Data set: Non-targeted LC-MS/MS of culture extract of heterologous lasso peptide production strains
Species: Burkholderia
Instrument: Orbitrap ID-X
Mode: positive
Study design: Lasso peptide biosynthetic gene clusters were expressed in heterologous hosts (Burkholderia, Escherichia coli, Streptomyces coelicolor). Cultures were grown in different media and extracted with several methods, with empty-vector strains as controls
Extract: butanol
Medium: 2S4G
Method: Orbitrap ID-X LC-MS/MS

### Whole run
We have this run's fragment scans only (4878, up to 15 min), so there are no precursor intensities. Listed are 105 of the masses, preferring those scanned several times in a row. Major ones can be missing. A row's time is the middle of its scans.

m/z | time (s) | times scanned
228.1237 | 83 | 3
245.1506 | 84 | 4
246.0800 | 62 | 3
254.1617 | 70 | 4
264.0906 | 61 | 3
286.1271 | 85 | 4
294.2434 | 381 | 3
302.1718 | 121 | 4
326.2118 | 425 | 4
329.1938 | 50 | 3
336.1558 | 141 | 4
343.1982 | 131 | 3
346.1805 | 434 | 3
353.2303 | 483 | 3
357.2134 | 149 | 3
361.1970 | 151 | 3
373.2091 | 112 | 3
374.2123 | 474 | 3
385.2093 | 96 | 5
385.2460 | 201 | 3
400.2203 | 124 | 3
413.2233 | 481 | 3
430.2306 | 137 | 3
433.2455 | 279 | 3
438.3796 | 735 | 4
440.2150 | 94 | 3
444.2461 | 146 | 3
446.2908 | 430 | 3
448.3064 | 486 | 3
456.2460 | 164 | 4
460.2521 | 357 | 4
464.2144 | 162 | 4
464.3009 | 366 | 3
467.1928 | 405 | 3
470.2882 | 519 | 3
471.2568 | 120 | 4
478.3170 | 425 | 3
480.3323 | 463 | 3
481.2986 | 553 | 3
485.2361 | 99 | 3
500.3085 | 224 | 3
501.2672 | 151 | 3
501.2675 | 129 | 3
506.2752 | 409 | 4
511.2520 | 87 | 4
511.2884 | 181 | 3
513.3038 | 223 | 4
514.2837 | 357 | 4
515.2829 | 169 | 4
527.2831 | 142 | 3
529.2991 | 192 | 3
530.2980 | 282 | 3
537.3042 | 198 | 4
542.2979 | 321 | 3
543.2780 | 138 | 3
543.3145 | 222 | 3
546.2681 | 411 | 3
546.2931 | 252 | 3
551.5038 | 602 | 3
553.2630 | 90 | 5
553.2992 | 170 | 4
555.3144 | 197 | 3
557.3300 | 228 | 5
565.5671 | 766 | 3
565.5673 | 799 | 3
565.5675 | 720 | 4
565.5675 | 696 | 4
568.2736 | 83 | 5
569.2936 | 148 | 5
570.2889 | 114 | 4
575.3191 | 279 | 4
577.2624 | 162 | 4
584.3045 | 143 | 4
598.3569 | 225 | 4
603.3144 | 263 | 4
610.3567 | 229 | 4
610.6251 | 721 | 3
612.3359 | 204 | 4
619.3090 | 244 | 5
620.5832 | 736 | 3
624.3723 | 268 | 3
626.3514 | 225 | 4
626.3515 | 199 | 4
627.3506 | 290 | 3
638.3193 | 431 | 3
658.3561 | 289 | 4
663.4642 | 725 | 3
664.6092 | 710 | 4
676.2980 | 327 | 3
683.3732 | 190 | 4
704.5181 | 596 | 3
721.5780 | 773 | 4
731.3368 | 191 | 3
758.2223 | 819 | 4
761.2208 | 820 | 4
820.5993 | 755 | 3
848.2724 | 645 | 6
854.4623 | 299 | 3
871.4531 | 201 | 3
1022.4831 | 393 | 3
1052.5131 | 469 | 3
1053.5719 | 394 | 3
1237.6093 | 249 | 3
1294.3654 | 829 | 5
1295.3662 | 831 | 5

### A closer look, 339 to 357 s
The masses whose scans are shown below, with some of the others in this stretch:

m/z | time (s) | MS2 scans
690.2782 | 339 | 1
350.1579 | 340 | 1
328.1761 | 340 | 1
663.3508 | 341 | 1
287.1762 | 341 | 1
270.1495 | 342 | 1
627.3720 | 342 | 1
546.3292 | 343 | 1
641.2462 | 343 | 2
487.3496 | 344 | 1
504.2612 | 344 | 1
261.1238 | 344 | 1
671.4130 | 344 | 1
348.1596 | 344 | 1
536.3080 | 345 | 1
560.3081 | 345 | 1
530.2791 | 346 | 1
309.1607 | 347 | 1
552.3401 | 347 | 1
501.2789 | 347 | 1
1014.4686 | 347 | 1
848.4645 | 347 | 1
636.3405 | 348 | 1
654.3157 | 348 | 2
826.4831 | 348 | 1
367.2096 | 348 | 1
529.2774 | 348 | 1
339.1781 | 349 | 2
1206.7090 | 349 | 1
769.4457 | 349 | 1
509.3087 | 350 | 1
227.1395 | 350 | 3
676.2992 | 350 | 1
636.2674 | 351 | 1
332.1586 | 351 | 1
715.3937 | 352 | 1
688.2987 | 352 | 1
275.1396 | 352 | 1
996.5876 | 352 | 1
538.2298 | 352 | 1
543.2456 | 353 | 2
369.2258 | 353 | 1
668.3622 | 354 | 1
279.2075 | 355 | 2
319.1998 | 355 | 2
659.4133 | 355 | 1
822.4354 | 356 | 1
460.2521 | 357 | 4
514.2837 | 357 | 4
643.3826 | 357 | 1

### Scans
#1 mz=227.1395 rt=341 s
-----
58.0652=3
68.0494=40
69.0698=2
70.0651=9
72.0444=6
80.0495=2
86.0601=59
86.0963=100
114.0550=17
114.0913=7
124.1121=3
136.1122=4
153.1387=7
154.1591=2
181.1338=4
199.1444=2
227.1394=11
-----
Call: [M+H]+ of C11H18N2O3. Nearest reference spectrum cyclo(L-Leu-L-4-Hyp), C(C)(C)CC1NC(=O)C2CC(O)CN2C1=O; the fit is partial, so an isomer is as likely.
Fragment ions:
227.1394 C11H19N2O3+ (precursor)
199.1444 C10H19N2O2+
181.1338 C10H17N2O+
153.1387 C9H17N2+
136.1122 C9H14N+
124.1121 C8H14N+
114.0913 C6H12NO+
114.0550 C5H8NO2+
86.0963 C5H12N+
86.0601 C4H8NO+
80.0495 C5H6N+
72.0444 C3H6NO+
70.0651 C4H8N+
69.0698 C5H9+
68.0494 C4H6N+
58.0652 C3H8N+

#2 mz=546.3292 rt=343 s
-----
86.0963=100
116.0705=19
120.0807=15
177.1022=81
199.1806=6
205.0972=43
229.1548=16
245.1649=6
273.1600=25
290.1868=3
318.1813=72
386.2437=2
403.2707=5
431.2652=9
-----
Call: Likely formula C28H43N5O6 ([M+H]+, ion C28H44N5O6+).
Fragment ions:
431.2652 C23H35N4O4+
403.2707 C22H35N4O3+
318.1813 C17H24N3O3+
273.1600 C16H21N2O2+
245.1649 C15H21N2O+
229.1548 C11H21N2O3+
205.0972 C11H13N2O2+
199.1806 C11H23N2O+
177.1022 C10H13N2O+
120.0807 C8H10N+
116.0705 C5H10NO2+
86.0963 C5H12N+

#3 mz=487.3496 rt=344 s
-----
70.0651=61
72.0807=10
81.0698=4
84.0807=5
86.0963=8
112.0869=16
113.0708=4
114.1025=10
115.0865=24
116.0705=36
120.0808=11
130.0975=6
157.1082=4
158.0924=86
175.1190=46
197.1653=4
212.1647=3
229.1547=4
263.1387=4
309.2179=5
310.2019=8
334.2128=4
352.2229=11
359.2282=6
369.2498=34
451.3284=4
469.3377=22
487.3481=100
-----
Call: Likely formula C24H46N4O6 ([M+H]+, ion C24H47N4O6+).
Fragment ions:
487.3481 C24H47N4O6+ (precursor)
469.3377 C24H45N4O5+
451.3284 C24H43N4O4+
369.2498 C18H33N4O4+
359.2282 C16H31N4O5+
310.2019 C17H28NO4+
309.2179 C17H29N2O3+
263.1387 C14H19N2O3+
229.1547 C11H21N2O3+
197.1653 C11H21N2O+
175.1190 C6H15N4O2+
158.0924 C6H12N3O2+
157.1082 C6H13N4O+
130.0975 C5H12N3O+
120.0808 C8H10N+
116.0705 C5H10NO2+
115.0865 C5H11N2O+
114.1025 C5H12N3+
113.0708 C5H9N2O+
112.0869 C5H10N3+
86.0963 C5H12N+
84.0807 C5H10N+
81.0698 C6H9+
72.0807 C4H10N+
70.0651 C4H8N+

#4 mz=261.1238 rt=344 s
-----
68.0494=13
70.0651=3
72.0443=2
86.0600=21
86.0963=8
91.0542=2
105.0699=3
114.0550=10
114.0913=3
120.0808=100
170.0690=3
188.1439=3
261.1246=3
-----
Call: C14H16N2O3, [M+H]+: cyclo(Phe-4-Hyp) or an isomer (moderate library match). O=C1NC(Cc2ccccc2)C(=O)N2CC(O)CC12 The isomer cyclo(-L-Phe-D-6-Hyp) (O=C1C(Cc2ccccc2)NC(=O)C2(O)CCCN12) fits about as well.
Fragment ions:
261.1246 C14H17N2O3+ (precursor)
120.0808 C8H10N+
114.0550 C5H8NO2+
105.0699 C8H9+
91.0542 C7H7+
86.0600 C4H8NO+
70.0651 C4H8N+
68.0494 C4H6N+

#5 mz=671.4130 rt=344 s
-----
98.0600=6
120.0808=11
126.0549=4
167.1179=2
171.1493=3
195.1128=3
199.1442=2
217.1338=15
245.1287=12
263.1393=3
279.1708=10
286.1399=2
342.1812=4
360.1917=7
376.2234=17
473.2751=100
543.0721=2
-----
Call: Likely formula C35H54N6O7 ([M+H]+, ion C35H55N6O7+).
Candidates for C35H54N6O7 [M+H]+, with the chance of each:
CC(C)CC(NC(=O)C(Cc1ccccc1)NC(=O)C1CCCN1C(=O)C1CCCN1C(=O)C(NC(=O)C(N)C(C)C)C(C)C)C(=O)O: 0.47
CCC(C)C(NC(=O)C(Cc1ccccc1)NC(=O)C1CCCN1C(=O)C1CCCN1C(=O)C(NC(=O)C(N)C(C)C)C(C)C)C(=O)O (in silico): 0.03
none of these: 0.50
Fragment ions:
473.2751 C25H37N4O5+
376.2234 C20H30N3O4+
360.1917 C19H26N3O4+
342.1812 C19H24N3O3+
279.1708 C15H23N2O3+
245.1287 C14H17N2O2+
217.1338 C13H17N2O+
126.0549 C6H8NO2+
120.0808 C8H10N+
98.0600 C5H8NO+

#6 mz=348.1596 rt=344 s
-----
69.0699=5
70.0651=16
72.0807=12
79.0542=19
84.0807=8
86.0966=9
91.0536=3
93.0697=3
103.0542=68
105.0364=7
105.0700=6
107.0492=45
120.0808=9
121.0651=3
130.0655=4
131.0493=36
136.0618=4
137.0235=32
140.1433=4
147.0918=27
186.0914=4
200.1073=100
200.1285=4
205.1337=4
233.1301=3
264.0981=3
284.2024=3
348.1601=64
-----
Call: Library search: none. Ranked ion formulas (unconfirmed): C22H22NO3+, score 0.71; C14H26N3O5S+, score 0.27. Assuming C22H22NO3+: fragments: 200.1073 C13H14NO+, 137.0235 C7H5O3+, 131.0493 C9H7O+, 120.0808 C8H10N+, 107.0492 C7H7O+, 105.0700 C8H9+, 103.0542 C8H7+, 86.0966 C5H12N+, 84.0807 C5H10N+, 79.0542 C6H7+, 72.0807 C4H10N+, 70.0651 C4H8N+, 69.0699 C5H9+.

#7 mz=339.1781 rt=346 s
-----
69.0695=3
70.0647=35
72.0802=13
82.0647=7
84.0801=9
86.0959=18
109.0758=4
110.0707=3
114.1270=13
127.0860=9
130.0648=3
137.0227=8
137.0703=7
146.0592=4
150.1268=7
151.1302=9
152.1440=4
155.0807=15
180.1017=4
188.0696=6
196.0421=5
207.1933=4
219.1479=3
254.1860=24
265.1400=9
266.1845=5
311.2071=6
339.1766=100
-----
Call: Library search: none. Ranked ion formulas (unconfirmed): C14H23N6O4+, score 0.12. Fragments with one fitting formula: 152.1440 C10H18N+, 130.0648 C9H8N+, 110.0707 C5H8N3+, 109.0758 C6H9N2+, 86.0959 C5H12N+, 84.0801 C5H10N+, 82.0647 C5H8N+, 72.0802 C4H10N+, 70.0647 C4H8N+, 69.0695 C5H9+. Possible markers: 86.0959 (leucine or isoleucine immonium), 84.0801 (lysine or pipecolate immonium), 70.0647 (proline immonium).

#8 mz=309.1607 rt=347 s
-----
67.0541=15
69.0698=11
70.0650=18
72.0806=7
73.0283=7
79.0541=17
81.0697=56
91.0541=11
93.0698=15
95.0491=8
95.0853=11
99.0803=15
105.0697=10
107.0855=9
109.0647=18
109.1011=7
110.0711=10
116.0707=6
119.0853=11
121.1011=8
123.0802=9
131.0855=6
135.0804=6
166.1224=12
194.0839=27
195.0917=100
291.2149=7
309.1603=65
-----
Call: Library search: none. Ranked ion formulas (unconfirmed): C19H21N2O2+, score 0.65. If right, neutral C19H20N2O2, [M+H]+. Assuming C19H21N2O2+: peaks explained: 195.0917 C13H11N2+, 166.1224 C10H16NO+, 135.0804 C9H11O+, 131.0855 C10H11+, 123.0802 C8H11O+, 121.1011 C9H13+, 119.0853 C9H11+, 116.0707 C5H10NO2+, 109.1011 C8H13+, 109.0647 C7H9O+, 107.0855 C8H11+, 105.0697 C8H9+, 99.0803 C6H11O+, 95.0853 C7H11+, 95.0491 C6H7O+, 93.0698 C7H9+, 91.0541 C7H7+, 81.0697 C6H9+, 79.0541 C6H7+, 73.0283 C3H5O2+, 72.0806 C4H10N+, 70.0650 C4H8N+, 69.0698 C5H9+, 67.0541 C5H7+.

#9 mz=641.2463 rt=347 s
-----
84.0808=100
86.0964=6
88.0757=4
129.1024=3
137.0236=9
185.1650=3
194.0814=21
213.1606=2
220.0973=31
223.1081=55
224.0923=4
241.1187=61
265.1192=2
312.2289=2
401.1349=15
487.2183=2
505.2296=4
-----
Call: Likely formula C31H36N4O11 ([M+H]+, ion C31H37N4O11+).
Candidates for C31H36N4O11 [M+H]+, with the chance of each:
O=C(NCCCCC(NC(=O)c1cccc(O)c1O)C(=O)NCCC(O)CNC(=O)c1cccc(O)c1O)c1cccc(O)c1O (in silico): 0.09
O=C(NCCCCC(NC(=O)c1cccc(O)c1O)C(=O)NCCC(CO)NC(=O)c1cccc(O)c1O)c1cccc(O)c1O (in silico): 0.04
none of these: 0.87
Fragment ions:
401.1349 C20H21N2O7+
241.1187 C11H17N2O4+
223.1081 C11H15N2O3+
220.0973 C12H14NO3+
194.0814 C10H12NO3+
137.0236 C7H5O3+
88.0757 C4H10NO+
86.0964 C5H12N+
84.0808 C5H10N+

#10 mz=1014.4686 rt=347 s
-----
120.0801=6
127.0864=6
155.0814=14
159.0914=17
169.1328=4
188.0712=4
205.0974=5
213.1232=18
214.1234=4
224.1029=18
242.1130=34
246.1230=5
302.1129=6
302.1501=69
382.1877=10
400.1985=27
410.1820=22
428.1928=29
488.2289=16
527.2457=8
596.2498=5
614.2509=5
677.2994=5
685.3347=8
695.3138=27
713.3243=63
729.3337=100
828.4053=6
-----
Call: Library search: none. No formula scored well. Fragments with one fitting formula: 159.0914 C10H11N2+, 155.0814 C7H11N2O2+, 127.0864 C6H11N2O+. Possible markers: 159.0914 (tryptophan immonium).

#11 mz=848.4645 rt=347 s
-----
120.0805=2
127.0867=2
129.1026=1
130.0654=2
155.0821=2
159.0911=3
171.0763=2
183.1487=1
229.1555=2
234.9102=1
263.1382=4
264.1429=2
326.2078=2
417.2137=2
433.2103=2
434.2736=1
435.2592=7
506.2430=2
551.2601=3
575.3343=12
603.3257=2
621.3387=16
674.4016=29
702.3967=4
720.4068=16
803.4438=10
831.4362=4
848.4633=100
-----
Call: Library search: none. No formula scored well. Precursor loses NH3 to 831.4362, CH3NO to 803.4438. Fragments with one fitting formula: 171.0763 C7H11N2O3+, 159.0911 C10H11N2+, 155.0821 C7H11N2O2+, 130.0654 C9H8N+, 127.0867 C6H11N2O+, 120.0805 C8H10N+.

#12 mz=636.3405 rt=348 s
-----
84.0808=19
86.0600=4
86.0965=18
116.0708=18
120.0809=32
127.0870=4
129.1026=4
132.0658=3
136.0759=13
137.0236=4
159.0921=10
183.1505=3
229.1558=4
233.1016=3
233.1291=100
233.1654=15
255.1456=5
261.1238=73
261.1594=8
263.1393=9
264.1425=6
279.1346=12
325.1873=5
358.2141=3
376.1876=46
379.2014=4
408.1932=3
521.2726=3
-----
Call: Likely formula C34H45N5O7 ([M+H]+, ion C34H46N5O7+).
Candidates for C34H45N5O7 [M+H]+, with the chance of each:
CCC(C)C(NC(=O)C(N)Cc1ccccc1)C(=O)N1CCCC1C(=O)NC(Cc1ccc(O)cc1)C(=O)N1CCCC1C(=O)O (in silico): 0.07
CC(C)CC(NC(=O)C(N)Cc1ccccc1)C(=O)N1CCCC1C(=O)NC(Cc1ccc(O)cc1)C(=O)N1CCCC1C(=O)O (in silico): 0.05
none of these: 0.88
Fragment ions:
376.1876 C19H26N3O5+
325.1873 C15H25N4O4+
279.1346 C14H19N2O4+
263.1393 C14H19N2O3+
261.1594 C15H21N2O2+
261.1238 C14H17N2O3+
255.1456 C11H19N4O3+
233.1654 C14H21N2O+
233.1291 C13H17N2O2+
159.0921 C10H11N2+
136.0759 C8H10NO+
120.0809 C8H10N+
116.0708 C5H10NO2+
86.0965 C5H12N+
84.0808 C5H10N+

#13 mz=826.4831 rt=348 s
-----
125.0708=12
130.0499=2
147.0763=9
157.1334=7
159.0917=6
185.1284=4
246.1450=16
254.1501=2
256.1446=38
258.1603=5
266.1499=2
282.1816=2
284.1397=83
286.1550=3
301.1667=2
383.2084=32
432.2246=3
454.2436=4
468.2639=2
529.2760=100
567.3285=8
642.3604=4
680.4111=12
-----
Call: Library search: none. No formula scored well. Fragments with one fitting formula: 159.0917 C10H11N2+, 157.1334 C8H17N2O+, 147.0763 C5H11N2O3+, 125.0708 C6H9N2O+.

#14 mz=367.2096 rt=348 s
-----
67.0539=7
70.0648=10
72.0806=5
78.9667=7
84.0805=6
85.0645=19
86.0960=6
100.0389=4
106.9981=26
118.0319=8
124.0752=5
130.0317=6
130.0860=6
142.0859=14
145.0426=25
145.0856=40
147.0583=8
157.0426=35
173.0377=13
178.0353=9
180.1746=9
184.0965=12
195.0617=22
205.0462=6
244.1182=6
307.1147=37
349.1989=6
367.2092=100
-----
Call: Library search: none. No formula scored well. Precursor loses H2O to 349.1989. Fragments with one fitting formula: 100.0389 C4H6NO2+, 86.0960 C5H12N+, 84.0805 C5H10N+, 72.0806 C4H10N+, 70.0648 C4H8N+, 67.0539 C5H7+. Possible markers: 86.0960 (leucine or isoleucine immonium), 84.0805 (lysine or pipecolate immonium), 70.0648 (proline immonium).

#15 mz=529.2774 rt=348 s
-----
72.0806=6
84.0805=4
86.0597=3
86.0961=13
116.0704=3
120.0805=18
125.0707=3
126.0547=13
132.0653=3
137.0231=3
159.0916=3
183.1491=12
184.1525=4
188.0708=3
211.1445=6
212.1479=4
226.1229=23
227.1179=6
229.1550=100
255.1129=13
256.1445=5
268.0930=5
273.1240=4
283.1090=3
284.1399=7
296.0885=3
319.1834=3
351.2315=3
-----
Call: Tentative composition C26H37N6O6+.
Fragment ions:
284.1399 C16H18N3O2+
268.0930 C11H14N3O5+
256.1445 C15H18N3O+
255.1129 C15H15N2O2+
229.1550 C11H21N2O3+
227.1179 C14H15N2O+
226.1229 C15H16NO+
211.1445 C11H19N2O2+
183.1491 C10H19N2O+
126.0547 C6H8NO2+
120.0805 C8H10N+
86.0961 C5H12N+
84.0805 C5H10N+
72.0806 C4H10N+

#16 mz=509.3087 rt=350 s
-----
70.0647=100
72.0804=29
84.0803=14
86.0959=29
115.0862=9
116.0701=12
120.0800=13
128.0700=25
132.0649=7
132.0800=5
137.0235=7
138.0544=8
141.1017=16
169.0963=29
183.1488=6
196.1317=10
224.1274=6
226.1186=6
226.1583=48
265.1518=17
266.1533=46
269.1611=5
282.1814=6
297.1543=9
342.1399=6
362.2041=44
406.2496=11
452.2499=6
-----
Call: Likely formula C24H40N6O6 ([M+H]+, ion C24H41N6O6+). This scan alone may not settle the call.
Fragment ions:
452.2499 C21H34N5O6+
362.2041 C14H28N5O6+
342.1399 C13H20N5O6+
282.1814 C14H24N3O3+
269.1611 C12H21N4O3+
266.1533 C18H20NO+
226.1583 C16H20N+
226.1186 C10H16N3O3+
224.1274 C12H18NO3+
196.1317 C9H16N4O+•
183.1488 C10H19N2O+
141.1017 C7H13N2O+
138.0544 C7H8NO2+
137.0235 C7H5O3+
132.0800 C9H10N+
132.0649 C5H10NO3+
128.0700 C6H10NO2+
120.0800 C8H10N+
116.0701 C5H10NO2+
115.0862 C5H11N2O+
86.0959 C5H12N+
84.0803 C5H10N+
72.0804 C4H10N+
70.0647 C4H8N+

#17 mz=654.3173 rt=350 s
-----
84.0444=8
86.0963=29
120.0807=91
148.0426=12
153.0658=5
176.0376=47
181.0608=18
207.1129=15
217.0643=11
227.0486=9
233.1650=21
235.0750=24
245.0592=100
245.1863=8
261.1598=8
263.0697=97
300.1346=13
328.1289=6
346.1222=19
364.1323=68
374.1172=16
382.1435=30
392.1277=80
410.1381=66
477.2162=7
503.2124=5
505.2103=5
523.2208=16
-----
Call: Tentative composition C33H44N5O9+. This scan alone may not settle the call.
Fragment ions:
503.2124 C24H31N4O8+
477.2162 C31H29N2O3+
346.1222 C25H16NO+
328.1289 C17H18N3O4+
300.1346 C16H18N3O3+
263.0697 C17H11O3+
261.1598 C15H21N2O2+
245.1863 C12H25N2O3+
245.0592 C17H9O2+
235.0750 C16H11O2+
233.1650 C14H21N2O+
217.0643 C16H9O+
207.1129 C11H15N2O2+
181.0608 C8H9N2O3+
153.0658 C7H9N2O2+
120.0807 C8H10N+
86.0963 C5H12N+
84.0444 C4H6NO+

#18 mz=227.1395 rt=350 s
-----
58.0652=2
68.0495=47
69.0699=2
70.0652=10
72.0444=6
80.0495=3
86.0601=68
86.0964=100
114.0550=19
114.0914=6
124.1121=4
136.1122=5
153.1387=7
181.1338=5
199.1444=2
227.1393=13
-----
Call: [M+H]+ of C11H18N2O3. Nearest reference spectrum cyclo(L-Leu-L-4-Hyp), C1(=O)NC(CC(C)C)C(=O)N2CC(O)CC12; the fit is partial, so an isomer is as likely.
Fragment ions:
227.1393 C11H19N2O3+ (precursor)
199.1444 C10H19N2O2+
181.1338 C10H17N2O+
153.1387 C9H17N2+
136.1122 C9H14N+
124.1121 C8H14N+
114.0914 C6H12NO+
114.0550 C5H8NO2+
86.0964 C5H12N+
86.0601 C4H8NO+
80.0495 C5H6N+
72.0444 C3H6NO+
70.0652 C4H8N+
69.0699 C5H9+
68.0495 C4H6N+
58.0652 C3H8N+

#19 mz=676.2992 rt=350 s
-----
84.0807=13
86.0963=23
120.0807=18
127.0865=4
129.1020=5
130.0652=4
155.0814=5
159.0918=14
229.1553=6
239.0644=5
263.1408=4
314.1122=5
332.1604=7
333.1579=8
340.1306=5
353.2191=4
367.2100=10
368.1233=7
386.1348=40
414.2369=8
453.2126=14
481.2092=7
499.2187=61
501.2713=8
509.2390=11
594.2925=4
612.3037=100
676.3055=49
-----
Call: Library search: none. No formula scored well. Fragments with one fitting formula: 159.0918 C10H11N2+, 120.0807 C8H10N+, 86.0963 C5H12N+, 84.0807 C5H10N+. Possible markers: 120.0807 (phenylalanine immonium), 86.0963 (leucine or isoleucine immonium).

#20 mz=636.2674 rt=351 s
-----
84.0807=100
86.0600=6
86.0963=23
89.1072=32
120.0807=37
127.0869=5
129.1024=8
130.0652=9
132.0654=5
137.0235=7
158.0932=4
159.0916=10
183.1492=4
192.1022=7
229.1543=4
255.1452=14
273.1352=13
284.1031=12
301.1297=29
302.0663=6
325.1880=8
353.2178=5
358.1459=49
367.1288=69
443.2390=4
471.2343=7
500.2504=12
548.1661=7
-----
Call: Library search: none. No formula scored well. Fragments with one fitting formula: 159.0916 C10H11N2+, 130.0652 C9H8N+, 129.1024 C6H13N2O+, 120.0807 C8H10N+, 89.1072 C4H13N2+, 86.0963 C5H12N+, 86.0600 C4H8NO+, 84.0807 C5H10N+. Possible markers: 120.0807 (phenylalanine immonium), 86.0963 (leucine or isoleucine immonium), 84.0807 (lysine or pipecolate immonium).

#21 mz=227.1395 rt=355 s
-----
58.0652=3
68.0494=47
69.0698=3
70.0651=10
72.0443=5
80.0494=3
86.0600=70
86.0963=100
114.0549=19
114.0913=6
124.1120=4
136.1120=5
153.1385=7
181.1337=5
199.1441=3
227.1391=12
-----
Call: C11H18N2O3, [M+H]+: cyclo(L-Leu-L-4-Hyp) or an isomer (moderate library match). CC(C)CC1NC(=O)C2CC(O)CN2C1=O.
Fragment ions:
227.1391 C11H19N2O3+ (precursor)
199.1441 C10H19N2O2+
181.1337 C10H17N2O+
153.1385 C9H17N2+
136.1120 C9H14N+
124.1120 C8H14N+
114.0913 C6H12NO+
114.0549 C5H8NO2+
86.0963 C5H12N+
86.0600 C4H8NO+
80.0494 C5H6N+
72.0443 C3H6NO+
70.0651 C4H8N+
69.0698 C5H9+
68.0494 C4H6N+
58.0652 C3H8N+

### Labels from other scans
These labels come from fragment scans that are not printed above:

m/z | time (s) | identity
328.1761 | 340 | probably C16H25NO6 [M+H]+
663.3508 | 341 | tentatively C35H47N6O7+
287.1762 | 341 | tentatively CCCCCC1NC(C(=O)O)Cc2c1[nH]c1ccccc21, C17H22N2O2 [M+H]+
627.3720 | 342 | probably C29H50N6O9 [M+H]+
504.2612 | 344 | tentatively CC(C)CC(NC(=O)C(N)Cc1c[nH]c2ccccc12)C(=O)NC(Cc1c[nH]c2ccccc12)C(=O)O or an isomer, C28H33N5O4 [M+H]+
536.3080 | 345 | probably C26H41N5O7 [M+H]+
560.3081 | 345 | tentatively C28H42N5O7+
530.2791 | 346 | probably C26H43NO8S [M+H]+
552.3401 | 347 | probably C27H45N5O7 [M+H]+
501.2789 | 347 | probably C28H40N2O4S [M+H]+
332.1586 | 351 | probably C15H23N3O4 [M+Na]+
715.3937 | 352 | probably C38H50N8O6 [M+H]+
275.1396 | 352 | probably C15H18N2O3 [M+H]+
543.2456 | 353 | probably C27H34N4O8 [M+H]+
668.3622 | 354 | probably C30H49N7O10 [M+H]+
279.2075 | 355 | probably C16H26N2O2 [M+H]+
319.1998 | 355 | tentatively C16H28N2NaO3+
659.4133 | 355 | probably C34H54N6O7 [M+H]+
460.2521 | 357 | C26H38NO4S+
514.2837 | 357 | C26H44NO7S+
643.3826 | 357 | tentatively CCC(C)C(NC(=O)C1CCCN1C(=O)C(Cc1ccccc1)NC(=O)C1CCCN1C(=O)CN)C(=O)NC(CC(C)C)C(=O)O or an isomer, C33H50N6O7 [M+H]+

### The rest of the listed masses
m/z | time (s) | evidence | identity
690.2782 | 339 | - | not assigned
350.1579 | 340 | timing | probably [M+Na]+ of the molecule that gives 328.1761 (C16H25NO6)
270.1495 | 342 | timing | probably [M+H-NH3]+ of the molecule that gives 287.1762 (tentatively CCCCCC1NC(C(=O)O)Cc2c1[nH]c1ccccc21)
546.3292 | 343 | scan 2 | probably C28H43N5O6 [M+H]+
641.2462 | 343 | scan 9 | probably C31H36N4O11 [M+H]+
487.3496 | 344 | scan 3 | probably C24H46N4O6 [M+H]+
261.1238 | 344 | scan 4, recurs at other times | tentatively cyclo(Phe-4-Hyp) or an isomer, C14H16N2O3 [M+H]+ (perhaps background, or a peak's tail)
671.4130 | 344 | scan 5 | probably C35H54N6O7 [M+H]+
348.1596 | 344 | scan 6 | not assigned
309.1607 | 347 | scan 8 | not assigned
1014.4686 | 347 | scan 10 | not assigned
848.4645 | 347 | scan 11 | not assigned
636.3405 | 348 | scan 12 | probably C34H45N5O7 [M+H]+
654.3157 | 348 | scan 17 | tentatively C33H44N5O9+
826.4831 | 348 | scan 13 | not assigned
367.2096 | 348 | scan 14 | not assigned
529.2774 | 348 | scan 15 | tentatively C26H37N6O6+
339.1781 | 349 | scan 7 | not assigned
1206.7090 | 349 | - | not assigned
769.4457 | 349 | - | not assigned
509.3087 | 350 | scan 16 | probably C24H40N6O6 [M+H]+
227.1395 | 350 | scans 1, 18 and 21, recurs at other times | tentatively cyclo(L-Leu-L-4-Hyp) or an isomer, C11H18N2O3 [M+H]+ (perhaps background, or a peak's tail)
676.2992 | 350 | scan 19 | not assigned
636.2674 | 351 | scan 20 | not assigned
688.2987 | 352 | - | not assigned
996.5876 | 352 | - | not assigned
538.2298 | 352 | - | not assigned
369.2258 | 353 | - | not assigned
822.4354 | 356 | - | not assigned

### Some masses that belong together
- At 340 s, 2 masses probably come from one molecule, C16H25NO6: 328.1761 [M+H]+ and 350.1579 [M+Na]+.
- At 341 s, 2 masses probably come from one molecule, tentatively CCCCCC1NC(C(=O)O)Cc2c1[nH]c1ccccc21 (C17H22N2O2): 287.1762 [M+H]+ and 270.1495 [M+H-NH3]+.